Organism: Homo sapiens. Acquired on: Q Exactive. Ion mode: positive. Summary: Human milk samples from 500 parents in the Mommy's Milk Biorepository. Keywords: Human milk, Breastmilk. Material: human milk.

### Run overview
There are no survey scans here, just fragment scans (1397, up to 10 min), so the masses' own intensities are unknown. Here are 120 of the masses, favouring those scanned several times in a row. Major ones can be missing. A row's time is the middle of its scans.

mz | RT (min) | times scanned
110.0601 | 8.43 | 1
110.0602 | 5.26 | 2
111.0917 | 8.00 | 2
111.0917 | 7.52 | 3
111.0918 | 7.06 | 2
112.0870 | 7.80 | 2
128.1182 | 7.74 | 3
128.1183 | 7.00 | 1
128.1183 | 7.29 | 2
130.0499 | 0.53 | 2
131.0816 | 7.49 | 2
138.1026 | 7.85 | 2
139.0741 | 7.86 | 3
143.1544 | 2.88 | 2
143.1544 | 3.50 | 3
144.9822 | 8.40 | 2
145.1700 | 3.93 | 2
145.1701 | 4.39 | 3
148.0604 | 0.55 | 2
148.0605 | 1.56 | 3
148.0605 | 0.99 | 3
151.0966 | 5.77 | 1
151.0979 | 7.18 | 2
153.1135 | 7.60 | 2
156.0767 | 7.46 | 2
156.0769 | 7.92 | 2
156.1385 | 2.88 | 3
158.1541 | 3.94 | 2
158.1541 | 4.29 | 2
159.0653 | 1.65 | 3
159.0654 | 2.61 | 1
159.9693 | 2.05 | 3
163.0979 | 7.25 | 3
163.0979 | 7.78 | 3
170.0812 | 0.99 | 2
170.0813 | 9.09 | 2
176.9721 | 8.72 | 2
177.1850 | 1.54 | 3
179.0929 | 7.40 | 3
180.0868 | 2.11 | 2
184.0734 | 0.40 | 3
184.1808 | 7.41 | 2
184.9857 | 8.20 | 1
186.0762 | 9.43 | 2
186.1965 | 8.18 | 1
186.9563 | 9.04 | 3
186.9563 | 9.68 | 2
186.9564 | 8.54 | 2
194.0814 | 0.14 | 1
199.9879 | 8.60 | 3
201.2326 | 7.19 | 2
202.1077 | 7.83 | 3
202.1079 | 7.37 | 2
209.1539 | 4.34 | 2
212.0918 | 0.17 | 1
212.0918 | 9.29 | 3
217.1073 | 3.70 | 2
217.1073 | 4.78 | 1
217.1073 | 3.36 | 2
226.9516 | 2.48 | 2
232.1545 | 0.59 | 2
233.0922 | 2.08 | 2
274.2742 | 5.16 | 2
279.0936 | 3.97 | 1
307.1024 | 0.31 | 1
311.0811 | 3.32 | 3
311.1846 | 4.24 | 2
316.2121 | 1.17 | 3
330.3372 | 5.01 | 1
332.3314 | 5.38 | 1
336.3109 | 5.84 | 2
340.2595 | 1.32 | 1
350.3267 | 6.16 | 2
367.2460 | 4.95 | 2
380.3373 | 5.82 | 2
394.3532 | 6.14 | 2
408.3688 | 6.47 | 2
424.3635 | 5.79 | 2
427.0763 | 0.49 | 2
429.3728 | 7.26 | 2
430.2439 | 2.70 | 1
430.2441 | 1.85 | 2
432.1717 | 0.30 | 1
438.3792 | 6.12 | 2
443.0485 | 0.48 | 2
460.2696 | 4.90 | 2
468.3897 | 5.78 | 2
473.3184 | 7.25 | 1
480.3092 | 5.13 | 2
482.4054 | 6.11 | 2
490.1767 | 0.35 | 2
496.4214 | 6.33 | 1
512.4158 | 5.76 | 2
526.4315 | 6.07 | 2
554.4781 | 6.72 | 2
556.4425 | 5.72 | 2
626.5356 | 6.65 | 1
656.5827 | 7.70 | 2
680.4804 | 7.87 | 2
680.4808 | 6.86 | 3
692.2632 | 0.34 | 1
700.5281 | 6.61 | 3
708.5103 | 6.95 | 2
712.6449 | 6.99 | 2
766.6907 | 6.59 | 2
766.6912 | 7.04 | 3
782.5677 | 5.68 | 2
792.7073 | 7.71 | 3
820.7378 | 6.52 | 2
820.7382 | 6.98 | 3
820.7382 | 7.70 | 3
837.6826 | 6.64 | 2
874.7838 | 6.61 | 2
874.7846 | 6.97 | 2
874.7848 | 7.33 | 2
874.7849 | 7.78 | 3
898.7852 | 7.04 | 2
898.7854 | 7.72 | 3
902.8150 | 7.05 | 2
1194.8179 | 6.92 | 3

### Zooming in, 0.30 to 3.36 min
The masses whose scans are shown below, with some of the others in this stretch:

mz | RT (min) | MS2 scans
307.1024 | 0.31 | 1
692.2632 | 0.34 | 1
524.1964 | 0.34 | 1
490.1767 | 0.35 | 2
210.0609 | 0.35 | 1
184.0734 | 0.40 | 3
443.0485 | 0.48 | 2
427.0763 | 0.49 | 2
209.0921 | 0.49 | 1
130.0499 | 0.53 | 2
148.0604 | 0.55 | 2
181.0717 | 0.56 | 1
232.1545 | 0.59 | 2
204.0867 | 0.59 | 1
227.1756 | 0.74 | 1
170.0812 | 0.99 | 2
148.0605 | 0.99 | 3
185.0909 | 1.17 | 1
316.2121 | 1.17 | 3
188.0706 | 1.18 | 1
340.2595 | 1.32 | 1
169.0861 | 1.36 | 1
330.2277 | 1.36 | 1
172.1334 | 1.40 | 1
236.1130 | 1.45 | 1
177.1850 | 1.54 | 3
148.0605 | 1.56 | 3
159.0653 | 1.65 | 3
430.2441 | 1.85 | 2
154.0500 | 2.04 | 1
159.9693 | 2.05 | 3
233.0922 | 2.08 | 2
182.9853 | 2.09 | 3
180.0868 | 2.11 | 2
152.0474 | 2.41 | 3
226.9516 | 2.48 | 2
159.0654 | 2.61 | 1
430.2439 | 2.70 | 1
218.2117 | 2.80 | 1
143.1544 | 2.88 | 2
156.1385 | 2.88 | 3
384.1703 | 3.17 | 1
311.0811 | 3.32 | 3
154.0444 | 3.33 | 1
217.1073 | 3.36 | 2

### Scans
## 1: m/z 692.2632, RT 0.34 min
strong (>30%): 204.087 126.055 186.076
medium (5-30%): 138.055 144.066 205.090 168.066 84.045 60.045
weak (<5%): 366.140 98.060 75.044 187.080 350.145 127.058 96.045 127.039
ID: Tentatively alpha-Galp-(1->4)-[alpha-Fucp-(1->2)]-Galp-(1->4)-GlcpNAc, CC(=O)NC1C(O)OC(CO)C(OC2OC(CO)C(OC3OC(CO)C(O)C(O)C3O)C(O)C2OC2OC(C)C(O)C(O)C2O)C1O or a related isomer (C26H45NO20, [M+H]+). Confidence 0.52. Class: Organooxygen compounds.
Peak formulas, by exact mass: 366.140 C14H24NO10+ | 204.087 C8H14NO5+ | 186.076 C8H12NO4+ | 168.066 C8H10NO3+ | 144.066 C6H10NO3+ | 138.055 C7H8NO2+ | 126.055 C6H8NO2+ | 84.045 C4H6NO+ | 60.045 C2H6NO+

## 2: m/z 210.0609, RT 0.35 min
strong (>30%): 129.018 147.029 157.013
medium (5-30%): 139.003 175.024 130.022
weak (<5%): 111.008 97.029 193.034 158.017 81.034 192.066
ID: Neutral formula C6H8O7 ([M+NH4]+); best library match Citric acid, SMILES O=C(O)CC(O)(CC(=O)O)C(=O)O.
Peak formulas, by exact mass: 193.034 C6H9O7+ (loss of NH3) | 175.024 C6H7O6+ (loss of H2O + NH3) | 157.013 C6H5O5+ (loss of 2 H2O + NH3) | 147.029 C5H7O5+ (loss of CH5NO2) | 129.018 C5H5O4+ | 111.008 C5H3O3+

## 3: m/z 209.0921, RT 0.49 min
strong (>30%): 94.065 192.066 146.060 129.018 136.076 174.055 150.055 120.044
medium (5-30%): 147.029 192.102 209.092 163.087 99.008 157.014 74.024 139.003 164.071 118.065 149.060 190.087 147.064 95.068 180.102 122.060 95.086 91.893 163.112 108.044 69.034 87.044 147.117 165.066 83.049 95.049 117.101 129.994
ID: [M+H]+ of C10H12N2O3. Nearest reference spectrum Kynurenine, Nc1ccccc1C(=O)CC(N)C(=O)O; the fit is partial, so an isomer is as likely.
Peak formulas, by exact mass: 209.092 C10H13N2O3+ (precursor) | 192.066 C10H10NO3+ (loss of NH3) | 174.055 C10H8NO2+ (loss of H2O + NH3) | 164.071 C9H10NO2+ (loss of CH3NO) | 163.087 C9H11N2O+ (loss of CH2O2) | 150.055 C8H8NO2+ (loss of C2H5NO) | 146.060 C9H8NO+ (loss of CH5NO2) | 136.076 C8H10NO+ (loss of C2H3NO2) | 120.044 C7H6NO+ (loss of C3H7NO2) | 118.065 C8H8N+ (loss of C2H5NO3) | 99.008 C4H3O3+ | 94.065 C6H8N+ | 74.024 C2H4NO2+

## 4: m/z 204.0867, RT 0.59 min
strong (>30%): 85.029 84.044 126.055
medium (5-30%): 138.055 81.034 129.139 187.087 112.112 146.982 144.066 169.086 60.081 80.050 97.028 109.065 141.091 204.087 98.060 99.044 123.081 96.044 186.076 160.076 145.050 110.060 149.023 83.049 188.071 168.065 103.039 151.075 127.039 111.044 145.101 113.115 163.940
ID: The ion is C8H14NO5+. Confidence 0.99.
Peak formulas, by exact mass: 204.087 C8H14NO5+ (precursor) | 186.076 C8H12NO4+ (loss of H2O) | 168.065 C8H10NO3+ (loss of 2 H2O) | 145.050 C6H9O4+ (loss of C2H5NO) | 144.066 C6H10NO3+ (loss of C2H4O2) | 138.055 C7H8NO2+ | 127.039 C6H7O3+ (loss of C2H7NO2) | 126.055 C6H8NO2+ (loss of C2H6O3) | 111.044 C6H7O2+ (loss of C2H7NO3) | 110.060 C6H8NO+ (loss of C2H6O4) | 109.065 C7H9O+ (loss of CH5NO4) | 103.039 C4H7O3+ | 99.044 C5H7O2+ | 98.060 C5H8NO+ | 97.028 C5H5O2+ | 96.044 C5H6NO+ | 85.029 C4H5O2+ | 84.044 C4H6NO+ | 83.049 C5H7O+ | 81.034 C5H5O+ | 80.050 C5H6N+ | 60.081 C3H10N+

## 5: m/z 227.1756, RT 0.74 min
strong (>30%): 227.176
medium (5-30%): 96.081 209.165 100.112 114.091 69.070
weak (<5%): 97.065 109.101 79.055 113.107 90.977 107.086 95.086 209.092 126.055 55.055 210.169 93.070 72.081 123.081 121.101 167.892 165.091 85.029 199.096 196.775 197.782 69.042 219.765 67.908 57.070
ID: The ion is C12H23N2O2+. Confidence 0.99.
Peak formulas, by exact mass: 227.176 C12H23N2O2+ (precursor) | 209.165 C12H21N2O+ (loss of H2O) | 126.055 C6H8NO2+ | 123.081 C8H11O+ | 121.101 C9H13+ | 114.091 C6H12NO+ | 113.107 C6H13N2+ | 109.101 C8H13+ | 107.086 C8H11+ | 100.112 C6H14N+ | 97.065 C6H9O+ | 96.081 C6H10N+ | 95.086 C7H11+ | 93.070 C7H9+ | 85.029 C4H5O2+ | 79.055 C6H7+ | 72.081 C4H10N+ | 69.070 C5H9+ | 57.070 C4H9+ | 55.055 C4H7+

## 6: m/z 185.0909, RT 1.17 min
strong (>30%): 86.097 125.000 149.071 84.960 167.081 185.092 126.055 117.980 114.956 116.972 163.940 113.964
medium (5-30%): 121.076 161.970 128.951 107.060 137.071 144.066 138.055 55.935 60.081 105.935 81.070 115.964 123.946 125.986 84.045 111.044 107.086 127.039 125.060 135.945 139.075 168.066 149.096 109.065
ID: Mass differences fit H2O to 167.081, CH2O2 + H2O to 121.076. Low-mass fragments fit 168.066 C8H10NO3+, 167.081 C8H11N2O2+, 144.066 C6H10NO3+, 138.055 C7H8NO2+, 137.071 C7H9N2O+, 127.039 C6H7O3+, 126.055 C6H8NO2+, 125.060 C7H9O2+, 121.076 C7H9N2+, 111.044 C6H7O2+, 109.065 C7H9O+, 107.086 C8H11+, 107.060 C6H7N2+, 86.097 C5H12N+, 84.045 C4H6NO+, 81.070 C6H9+, 60.081 C3H10N+.

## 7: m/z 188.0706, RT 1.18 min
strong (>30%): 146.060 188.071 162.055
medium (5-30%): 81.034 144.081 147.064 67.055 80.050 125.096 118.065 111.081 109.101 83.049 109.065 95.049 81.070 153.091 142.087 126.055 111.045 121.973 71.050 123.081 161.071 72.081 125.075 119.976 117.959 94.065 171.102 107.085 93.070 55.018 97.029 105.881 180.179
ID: The ion is C11H10NO2+. Confidence 1.00.
Peak formulas, by exact mass: 188.071 C11H10NO2+ (precursor) | 162.055 C9H8NO2+ (loss of C2H2) | 146.060 C9H8NO+ (loss of C2H2O) | 144.081 C10H10N+ (loss of CO2) | 118.065 C8H8N+ (loss of C3H2O2) | 111.045 C6H7O2+ (loss of C5H3N) | 97.029 C5H5O2+ (loss of C6H5N) | 95.049 C6H7O+ (loss of C5H3NO) | 83.049 C5H7O+ | 81.034 C5H5O+ | 80.050 C5H6N+ | 67.055 C5H7+ | 55.018 C3H3O+

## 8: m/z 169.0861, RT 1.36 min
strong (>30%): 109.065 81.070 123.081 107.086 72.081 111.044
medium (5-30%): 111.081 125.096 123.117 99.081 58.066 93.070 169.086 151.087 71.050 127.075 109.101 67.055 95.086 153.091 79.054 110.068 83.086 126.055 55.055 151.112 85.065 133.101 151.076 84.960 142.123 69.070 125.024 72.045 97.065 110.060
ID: The ion is C9H13O3+. Confidence 0.99.
Peak formulas, by exact mass: 169.086 C9H13O3+ (precursor) | 151.076 C9H11O2+ (loss of H2O) | 127.075 C7H11O2+ (loss of C2H2O) | 125.096 C8H13O+ (loss of CO2) | 125.024 C6H5O3+ (loss of C3H8) | 123.081 C8H11O+ (loss of CH2O2) | 111.081 C7H11O+ (loss of C2H2O2) | 111.044 C6H7O2+ (loss of C3H6O) | 109.065 C7H9O+ (loss of C2H4O2) | 107.086 C8H11+ (loss of CH2O3) | 99.081 C6H11O+ (loss of C3H2O2) | 97.065 C6H9O+ (loss of C3H4O2) | 95.086 C7H11+ (loss of C2H2O3) | 93.070 C7H9+ (loss of C2H4O3) | 85.065 C5H9O+ (loss of C4H4O2) | 83.086 C6H11+ (loss of C3H2O3) | 81.070 C6H9+ (loss of C3H4O3) | 79.054 C6H7+ (loss of C3H6O3) | 71.050 C4H7O+ (loss of C5H6O2) | 69.070 C5H9+ | 67.055 C5H7+ | 55.055 C4H7+

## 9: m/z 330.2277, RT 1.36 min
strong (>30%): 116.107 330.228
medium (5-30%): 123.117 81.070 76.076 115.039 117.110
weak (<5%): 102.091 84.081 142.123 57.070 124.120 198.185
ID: Ion C17H32NO5+, likely [M+H]+ of C17H31NO5; structure open. Confidence 0.96. Class: Fatty Acyls.
Peak formulas, by exact mass: 330.228 C17H32NO5+ (precursor) | 123.117 C9H15+ | 116.107 C6H14NO+ | 115.039 C5H7O3+ | 81.070 C6H9+ | 76.076 C3H10NO+
Chance of each structure for C17H31NO5 [M+H]+: COCCN1C(C)(C)CC(OC(=O)CCCC(=O)O)CC1(C)C (in silico): 0.09 | COCCN1C(C)(C)CC(OC(=O)CCC(=O)OC)CC1(C)C (in silico): 0.06 | other: 0.85

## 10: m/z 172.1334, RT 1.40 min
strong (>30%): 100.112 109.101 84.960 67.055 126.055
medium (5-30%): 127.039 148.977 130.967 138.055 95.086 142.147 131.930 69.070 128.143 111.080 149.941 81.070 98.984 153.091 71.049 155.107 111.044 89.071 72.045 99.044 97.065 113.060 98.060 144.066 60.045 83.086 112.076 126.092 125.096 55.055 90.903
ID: The ion is C9H18NO2+. Confidence 1.00.
Peak formulas, by exact mass: 155.107 C9H15O2+ (loss of NH3) | 125.096 C8H13O+ (loss of CH5NO) | 113.060 C6H9O2+ (loss of C3H9N) | 111.080 C7H11O+ (loss of C2H7NO) | 109.101 C8H13+ (loss of CH5NO2) | 99.044 C5H7O2+ (loss of C4H11N) | 97.065 C6H9O+ (loss of C3H9NO) | 95.086 C7H11+ (loss of C2H7NO2) | 83.086 C6H11+ (loss of C3H7NO2) | 81.070 C6H9+ (loss of C3H9NO2) | 71.049 C4H7O+ | 69.070 C5H9+ | 67.055 C5H7+ | 55.055 C4H7+

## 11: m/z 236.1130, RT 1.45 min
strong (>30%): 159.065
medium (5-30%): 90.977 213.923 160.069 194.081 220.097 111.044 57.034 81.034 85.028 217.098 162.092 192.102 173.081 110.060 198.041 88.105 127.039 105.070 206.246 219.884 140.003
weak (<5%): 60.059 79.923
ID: The ion is C9H18NO6+. Confidence 0.91.
Peak formulas, by exact mass: 173.081 C8H13O4+ (loss of CH5NO2) | 159.065 C7H11O4+ (loss of C2H7NO2) | 127.039 C6H7O3+ | 111.044 C6H7O2+ | 105.070 C8H9+ | 85.028 C4H5O2+ | 81.034 C5H5O+ | 57.034 C3H5O+
Chance of each structure for C9H14O6 [M+NH4]+: triacetin, CC(=O)OCC(COC(C)=O)OC(C)=O: 0.23 | dimethyl 3-acetyloxypentanedioate, COC(=O)CC(CC(=O)OC)OC(C)=O: 0.04 | other: 0.73

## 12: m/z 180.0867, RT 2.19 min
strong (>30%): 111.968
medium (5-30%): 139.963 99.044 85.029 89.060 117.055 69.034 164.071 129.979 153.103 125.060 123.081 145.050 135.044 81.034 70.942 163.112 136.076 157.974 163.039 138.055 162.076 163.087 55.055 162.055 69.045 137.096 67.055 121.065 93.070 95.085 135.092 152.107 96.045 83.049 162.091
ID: Tentative composition C6H14NO5+. This scan alone may not settle the call. Some main peaks are unassigned, so the spectrum may be mixed.

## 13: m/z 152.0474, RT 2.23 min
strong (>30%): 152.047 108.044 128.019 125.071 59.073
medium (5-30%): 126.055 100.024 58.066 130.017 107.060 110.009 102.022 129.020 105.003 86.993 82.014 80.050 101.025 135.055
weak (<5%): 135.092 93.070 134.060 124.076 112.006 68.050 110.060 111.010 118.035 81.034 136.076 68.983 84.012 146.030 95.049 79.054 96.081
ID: Low-mass fragments fit 108.044 C6H6NO+, 81.034 C5H5O+, 80.050 C5H6N+, 68.050 C4H6N+.

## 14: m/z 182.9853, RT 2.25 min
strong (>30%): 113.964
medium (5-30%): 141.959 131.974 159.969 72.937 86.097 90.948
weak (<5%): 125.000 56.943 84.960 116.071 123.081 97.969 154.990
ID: Likely inorganic or metal-containing ion. Confidence 0.80.

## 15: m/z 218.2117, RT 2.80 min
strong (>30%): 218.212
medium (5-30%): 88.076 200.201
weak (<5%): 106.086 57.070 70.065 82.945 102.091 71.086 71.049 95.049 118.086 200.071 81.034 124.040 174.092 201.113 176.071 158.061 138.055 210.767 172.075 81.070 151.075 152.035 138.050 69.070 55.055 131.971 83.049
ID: [M+H]+ of C12H27NO2; best candidate, uncertain: 2-[2-hydroxyethyl(octyl)amino]ethanol, CCCCCCCCN(CCO)CCO. Confidence 0.55.
Peak formulas, by exact mass: 218.212 C12H28NO2+ (precursor) | 200.201 C12H26NO+ (loss of H2O) | 118.086 C5H12NO2+ | 106.086 C4H12NO2+ | 102.091 C5H12NO+ | 88.076 C4H10NO+ | 83.049 C5H7O+ | 81.070 C6H9+ | 71.086 C5H11+ | 71.049 C4H7O+ | 70.065 C4H8N+ | 69.070 C5H9+ | 57.070 C4H9+ | 55.055 C4H7+
Chance of each structure: 2-[2-hydroxyethyl(octyl)amino]ethanol, CCCCCCCCN(CCO)CCO as [M+H]+: 0.55 | Dodecanoic acid, CCCCCCCCCCCC(=O)O as [M+NH4]+: 0.07 | other: 0.38

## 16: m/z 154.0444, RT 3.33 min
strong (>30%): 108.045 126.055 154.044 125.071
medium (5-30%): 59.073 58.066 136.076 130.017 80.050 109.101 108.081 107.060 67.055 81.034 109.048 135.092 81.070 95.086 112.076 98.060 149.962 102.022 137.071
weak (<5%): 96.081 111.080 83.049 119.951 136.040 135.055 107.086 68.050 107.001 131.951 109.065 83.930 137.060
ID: Low-mass fragments fit 107.060 C6H7N2+, 81.070 C6H9+, 81.034 C5H5O+, 80.050 C5H6N+, 67.055 C5H7+.

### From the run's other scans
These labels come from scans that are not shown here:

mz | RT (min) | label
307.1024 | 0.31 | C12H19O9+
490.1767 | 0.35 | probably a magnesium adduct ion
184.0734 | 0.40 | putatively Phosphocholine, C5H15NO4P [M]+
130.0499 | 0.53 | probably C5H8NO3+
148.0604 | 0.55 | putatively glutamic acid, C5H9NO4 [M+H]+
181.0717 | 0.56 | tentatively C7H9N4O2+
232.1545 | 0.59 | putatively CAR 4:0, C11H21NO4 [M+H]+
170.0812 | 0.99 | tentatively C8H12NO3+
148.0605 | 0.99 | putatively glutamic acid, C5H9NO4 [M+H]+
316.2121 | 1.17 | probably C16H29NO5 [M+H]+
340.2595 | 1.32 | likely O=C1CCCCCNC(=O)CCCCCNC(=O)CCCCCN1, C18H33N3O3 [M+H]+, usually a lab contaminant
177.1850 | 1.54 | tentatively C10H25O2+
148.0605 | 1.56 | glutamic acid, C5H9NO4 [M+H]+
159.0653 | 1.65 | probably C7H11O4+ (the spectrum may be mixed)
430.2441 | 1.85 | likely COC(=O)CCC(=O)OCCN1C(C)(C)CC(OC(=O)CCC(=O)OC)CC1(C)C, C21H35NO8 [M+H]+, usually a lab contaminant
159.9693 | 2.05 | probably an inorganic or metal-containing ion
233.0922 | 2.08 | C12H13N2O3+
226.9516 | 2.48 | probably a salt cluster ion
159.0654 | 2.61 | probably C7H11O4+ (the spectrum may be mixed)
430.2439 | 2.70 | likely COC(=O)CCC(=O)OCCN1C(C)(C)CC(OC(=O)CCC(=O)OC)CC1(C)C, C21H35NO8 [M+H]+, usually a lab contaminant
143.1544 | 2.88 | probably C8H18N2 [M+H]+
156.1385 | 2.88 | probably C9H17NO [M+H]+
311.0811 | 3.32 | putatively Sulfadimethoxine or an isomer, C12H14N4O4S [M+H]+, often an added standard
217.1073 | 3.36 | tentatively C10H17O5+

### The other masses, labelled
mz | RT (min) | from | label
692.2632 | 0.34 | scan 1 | tentatively alpha-Galp-(1->4)-[alpha-Fucp-(1->2)]-Galp-(1->4)-GlcpNAc or an isomer, C26H45NO20 [M+H]+
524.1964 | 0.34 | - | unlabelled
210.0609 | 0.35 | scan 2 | putatively Citric acid, C6H8O7 [M+NH4]+
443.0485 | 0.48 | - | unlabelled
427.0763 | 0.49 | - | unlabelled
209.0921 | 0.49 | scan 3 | tentatively Kynurenine or an isomer, C10H12N2O3 [M+H]+
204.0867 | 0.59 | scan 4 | C8H14NO5+
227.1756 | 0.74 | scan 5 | C12H23N2O2+
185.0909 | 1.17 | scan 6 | unlabelled
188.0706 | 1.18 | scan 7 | C11H10NO2+
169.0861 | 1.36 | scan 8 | C9H13O3+
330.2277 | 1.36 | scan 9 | probably C17H31NO5 [M+H]+
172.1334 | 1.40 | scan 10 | C9H18NO2+
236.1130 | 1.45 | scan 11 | C9H18NO6+
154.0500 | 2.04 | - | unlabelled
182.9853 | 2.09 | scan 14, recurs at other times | probably an inorganic or metal-containing ion (perhaps background, or a peak's tail)
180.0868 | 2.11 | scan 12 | tentatively C6H14NO5+ (the spectrum may be mixed)
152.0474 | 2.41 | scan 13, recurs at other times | unlabelled (perhaps background, or a peak's tail)
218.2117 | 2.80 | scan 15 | tentatively 2-[2-hydroxyethyl(octyl)amino]ethanol, C12H27NO2 [M+H]+, usually a lab contaminant
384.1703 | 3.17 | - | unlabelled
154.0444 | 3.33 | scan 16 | unlabelled